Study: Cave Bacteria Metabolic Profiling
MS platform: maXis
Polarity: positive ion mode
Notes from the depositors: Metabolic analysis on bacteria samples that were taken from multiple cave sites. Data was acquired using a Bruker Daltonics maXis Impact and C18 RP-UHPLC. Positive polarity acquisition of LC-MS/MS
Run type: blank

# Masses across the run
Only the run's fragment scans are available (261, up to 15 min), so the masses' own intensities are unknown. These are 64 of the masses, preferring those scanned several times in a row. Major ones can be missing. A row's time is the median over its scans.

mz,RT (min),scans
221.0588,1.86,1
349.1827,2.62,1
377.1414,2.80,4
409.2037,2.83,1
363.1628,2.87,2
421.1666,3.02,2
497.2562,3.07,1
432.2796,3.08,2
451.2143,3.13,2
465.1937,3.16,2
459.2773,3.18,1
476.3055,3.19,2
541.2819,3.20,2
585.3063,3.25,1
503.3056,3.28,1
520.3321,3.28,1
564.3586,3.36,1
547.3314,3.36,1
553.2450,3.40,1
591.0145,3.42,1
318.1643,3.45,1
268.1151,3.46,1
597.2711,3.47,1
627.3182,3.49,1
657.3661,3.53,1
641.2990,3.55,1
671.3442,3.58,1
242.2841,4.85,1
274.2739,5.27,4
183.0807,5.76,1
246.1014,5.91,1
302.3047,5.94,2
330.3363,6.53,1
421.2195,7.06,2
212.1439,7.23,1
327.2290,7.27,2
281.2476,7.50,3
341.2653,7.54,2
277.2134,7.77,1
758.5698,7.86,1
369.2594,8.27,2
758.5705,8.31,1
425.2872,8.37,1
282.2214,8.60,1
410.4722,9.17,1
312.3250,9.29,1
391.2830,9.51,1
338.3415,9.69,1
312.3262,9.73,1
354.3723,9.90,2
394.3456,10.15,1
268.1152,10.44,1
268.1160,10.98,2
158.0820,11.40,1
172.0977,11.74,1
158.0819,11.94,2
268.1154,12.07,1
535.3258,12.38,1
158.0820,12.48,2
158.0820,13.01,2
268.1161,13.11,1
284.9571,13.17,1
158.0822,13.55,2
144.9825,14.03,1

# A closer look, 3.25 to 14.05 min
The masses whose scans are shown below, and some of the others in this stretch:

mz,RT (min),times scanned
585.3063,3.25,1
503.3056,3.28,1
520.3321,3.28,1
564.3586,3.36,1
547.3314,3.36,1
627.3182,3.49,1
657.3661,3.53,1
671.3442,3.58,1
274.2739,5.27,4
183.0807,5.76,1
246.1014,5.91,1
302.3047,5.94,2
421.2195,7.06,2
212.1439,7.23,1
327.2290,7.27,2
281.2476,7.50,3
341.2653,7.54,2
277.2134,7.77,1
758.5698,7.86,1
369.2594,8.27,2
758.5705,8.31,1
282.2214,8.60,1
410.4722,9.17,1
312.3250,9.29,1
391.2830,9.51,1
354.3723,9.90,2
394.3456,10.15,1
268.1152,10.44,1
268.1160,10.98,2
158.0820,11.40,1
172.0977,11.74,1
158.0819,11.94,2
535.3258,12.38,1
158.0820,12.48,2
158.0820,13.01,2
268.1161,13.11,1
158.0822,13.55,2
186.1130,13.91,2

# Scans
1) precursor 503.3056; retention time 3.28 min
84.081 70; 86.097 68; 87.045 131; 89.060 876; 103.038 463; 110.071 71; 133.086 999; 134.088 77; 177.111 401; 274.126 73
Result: C22H46O12, [M+H]+: undecaethylene glycol or an isomer (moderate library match). OCCOCCOCCOCCOCCOCCOCCOCCOCCOCCOCCO. Compound class: Organic oxygen compounds / Organooxygen compounds.

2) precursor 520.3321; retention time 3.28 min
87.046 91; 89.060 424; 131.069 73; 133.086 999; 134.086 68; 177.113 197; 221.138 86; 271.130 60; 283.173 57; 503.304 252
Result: Elutes with scan 1, and together they fit one molecule, C22H46O12, as [M+H]+ there and [M+NH4]+ here. Level 3: C22H46O12 | [M+NH4]+ | undecaethylene glycol or isomer | OCCOCCOCCOCCOCCOCCOCCOCCOCCOCCOCCO

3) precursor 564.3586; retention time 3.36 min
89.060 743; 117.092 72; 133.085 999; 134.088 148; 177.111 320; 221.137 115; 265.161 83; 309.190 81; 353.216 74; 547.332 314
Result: Formula C24H50O13, ion [M+NH4]+. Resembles dodecaethylene glycol (OCCOCCOCCOCCOCCOCCOCCOCCOCCOCCOCCOCCO) but not peak for peak; possibly an isomer. Belongs to Organooxygen compounds.

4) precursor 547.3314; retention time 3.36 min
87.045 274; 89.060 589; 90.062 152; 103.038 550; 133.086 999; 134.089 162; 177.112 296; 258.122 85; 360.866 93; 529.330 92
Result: Elutes with scan 3, and the two masses fit one molecule, C24H50O13, as [M+NH4]+ there and [M+H]+ here. [M+H]+ of C24H50O13, probably dodecaethylene glycol, OCCOCCOCCOCCOCCOCCOCCOCCOCCOCCOCCOCCO. (p = 0.82).
Chance of each structure for C24H50O13 [M+H]+: 82% dodecaethylene glycol, OCCOCCOCCOCCOCCOCCOCCOCCOCCOCCOCCOCCO; 7% OCCOCCOCCOCCOCCOCCCCOCCOCCOCCOCCOCCOO; 3% COC(COCCOCCOCCOCCOCCOCCOCCOCCOCCOCCO)OC; 8% not listed

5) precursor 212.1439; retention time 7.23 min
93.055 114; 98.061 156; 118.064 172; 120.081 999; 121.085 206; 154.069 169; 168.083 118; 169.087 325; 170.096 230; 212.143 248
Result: Mass differences fit C3H6 to 170.096. Likely formula C15H17N ([M+H]+, ion C15H18N+). (p = 0.82).
Chance of each structure for C15H17N [M+H]+: 15% N-phenyl-4-propan-2-ylaniline, CC(C)c1ccc(Nc2ccccc2)cc1; 5% N-phenyl-3-propan-2-ylaniline, CC(C)c1cccc(Nc2ccccc2)c1; 80% not listed

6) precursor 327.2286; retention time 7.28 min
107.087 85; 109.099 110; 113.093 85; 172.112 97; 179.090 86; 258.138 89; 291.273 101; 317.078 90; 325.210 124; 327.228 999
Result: Ion formula C20H32NaO2+; adduct and structure open. This ion alone may not settle the call.

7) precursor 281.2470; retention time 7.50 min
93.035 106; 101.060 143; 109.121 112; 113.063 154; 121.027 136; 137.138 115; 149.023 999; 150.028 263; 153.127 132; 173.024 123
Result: Best ion formula, uncertain: C18H33O2+. A better scan would help confirm this. Much of the strong signal is not assigned to this ion.

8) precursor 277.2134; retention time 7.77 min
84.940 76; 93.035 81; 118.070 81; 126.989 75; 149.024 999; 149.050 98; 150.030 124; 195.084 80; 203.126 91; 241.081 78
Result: Best ion formula, uncertain: C18H29O2+. A better scan would help confirm this. Much of the strong signal is not assigned to this ion.

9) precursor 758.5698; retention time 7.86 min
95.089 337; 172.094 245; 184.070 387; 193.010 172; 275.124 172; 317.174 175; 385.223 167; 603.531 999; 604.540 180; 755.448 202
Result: Best ion formula, uncertain: C42H81NO8P+.

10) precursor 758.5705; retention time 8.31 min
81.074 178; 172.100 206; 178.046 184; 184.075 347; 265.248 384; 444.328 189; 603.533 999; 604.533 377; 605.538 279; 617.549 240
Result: Mass differences fit C2H8NO4P to 617.549. Best ion formula, uncertain: C42H81NO8P+.

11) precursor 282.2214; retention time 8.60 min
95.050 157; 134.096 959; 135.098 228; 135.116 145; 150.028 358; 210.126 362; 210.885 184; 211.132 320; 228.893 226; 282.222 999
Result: Best ion formula, uncertain: C20H28N+. A better scan would help confirm this. Much of the strong signal is not assigned to this ion.

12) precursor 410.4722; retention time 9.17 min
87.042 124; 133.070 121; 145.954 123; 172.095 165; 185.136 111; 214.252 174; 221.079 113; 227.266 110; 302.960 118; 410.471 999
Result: Best ion formula, uncertain: C28H60N+. Much of the strong signal is not assigned to this ion.

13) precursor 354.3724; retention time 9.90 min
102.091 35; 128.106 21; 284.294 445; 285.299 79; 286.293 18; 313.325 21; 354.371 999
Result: Likely formula C23H47NO ([M+H]+, ion C23H48NO+). (p = 0.94).
Chance of each structure for C23H47NO [M+H]+: 14% amylamine-C18:0, CCCCCCCCCCCCCCCCCC(=O)NCCCCC; 13% N-(3-methylbutyl)octadecanamide, CCCCCCCCCCCCCCCCCC(=O)NCCC(C)C; 73% not listed

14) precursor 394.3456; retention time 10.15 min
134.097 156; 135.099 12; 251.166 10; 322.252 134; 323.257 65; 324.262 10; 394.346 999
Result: Putatively DODPA (C28H43N, [M+H]+): CC(C)(C)CC(C)(C)c1ccc(Nc2ccc(C(C)(C)CC(C)(C)C)cc2)cc1

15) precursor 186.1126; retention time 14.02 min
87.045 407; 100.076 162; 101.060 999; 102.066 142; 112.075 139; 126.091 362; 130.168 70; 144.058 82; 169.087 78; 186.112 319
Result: Ion formula C9H16NO3+; adduct and structure open. (p = 0.99)

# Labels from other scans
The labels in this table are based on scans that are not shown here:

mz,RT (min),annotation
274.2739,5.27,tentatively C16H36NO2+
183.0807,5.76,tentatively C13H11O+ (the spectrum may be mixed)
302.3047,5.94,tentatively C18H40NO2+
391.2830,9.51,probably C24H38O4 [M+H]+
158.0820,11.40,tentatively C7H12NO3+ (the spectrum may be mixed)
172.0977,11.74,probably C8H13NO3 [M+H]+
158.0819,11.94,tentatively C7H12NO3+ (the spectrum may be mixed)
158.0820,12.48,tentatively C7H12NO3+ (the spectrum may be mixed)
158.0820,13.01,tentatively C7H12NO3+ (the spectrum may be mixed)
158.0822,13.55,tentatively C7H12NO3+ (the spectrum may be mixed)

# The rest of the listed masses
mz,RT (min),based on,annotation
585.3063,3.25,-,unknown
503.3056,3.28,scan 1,"tentatively undecaethylene glycol or an isomer, C22H46O12 [M+H]+, usually a lab contaminant"
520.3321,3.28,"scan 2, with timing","probably [M+NH4]+ of the molecule that gives 503.3056 (tentatively undecaethylene glycol or an isomer), usually a lab contaminant"
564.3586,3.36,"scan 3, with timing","probably [M+NH4]+ of the molecule that gives 547.3314 (likely dodecaethylene glycol), usually a lab contaminant"
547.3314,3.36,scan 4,"likely dodecaethylene glycol, C24H50O13 [M+H]+, usually a lab contaminant"
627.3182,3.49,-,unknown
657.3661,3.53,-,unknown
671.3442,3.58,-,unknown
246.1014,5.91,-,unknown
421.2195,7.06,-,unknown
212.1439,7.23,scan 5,probably C15H17N [M+H]+
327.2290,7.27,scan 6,probably C20H32NaO2+
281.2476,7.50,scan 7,tentatively C18H33O2+ (the spectrum may be mixed)
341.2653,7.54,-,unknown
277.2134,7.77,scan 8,tentatively C18H29O2+ (the spectrum may be mixed)
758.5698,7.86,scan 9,tentatively C42H81NO8P+
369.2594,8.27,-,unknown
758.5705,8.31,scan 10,tentatively C42H81NO8P+
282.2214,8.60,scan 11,tentatively C20H28N+ (the spectrum may be mixed)
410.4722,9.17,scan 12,tentatively C28H60N+ (the spectrum may be mixed)
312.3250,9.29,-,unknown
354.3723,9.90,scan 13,probably C23H47NO [M+H]+
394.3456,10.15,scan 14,"putatively DODPA, C28H43N [M+H]+, usually a lab contaminant"
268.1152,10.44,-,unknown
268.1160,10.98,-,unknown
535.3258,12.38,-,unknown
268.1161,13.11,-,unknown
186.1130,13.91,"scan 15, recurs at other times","C9H16NO3+ (perhaps background, or a peak's tail)"

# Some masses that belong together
- At 3.28 min, 2 masses probably come from one molecule, tentatively undecaethylene glycol or an isomer (C22H46O12), usually a lab contaminant: 503.3056 [M+H]+ and 520.3321 [M+NH4]+.
- At 3.36 min, 2 masses probably come from one molecule, likely dodecaethylene glycol (C24H50O13), usually a lab contaminant: 547.3314 [M+H]+ and 564.3586 [M+NH4]+.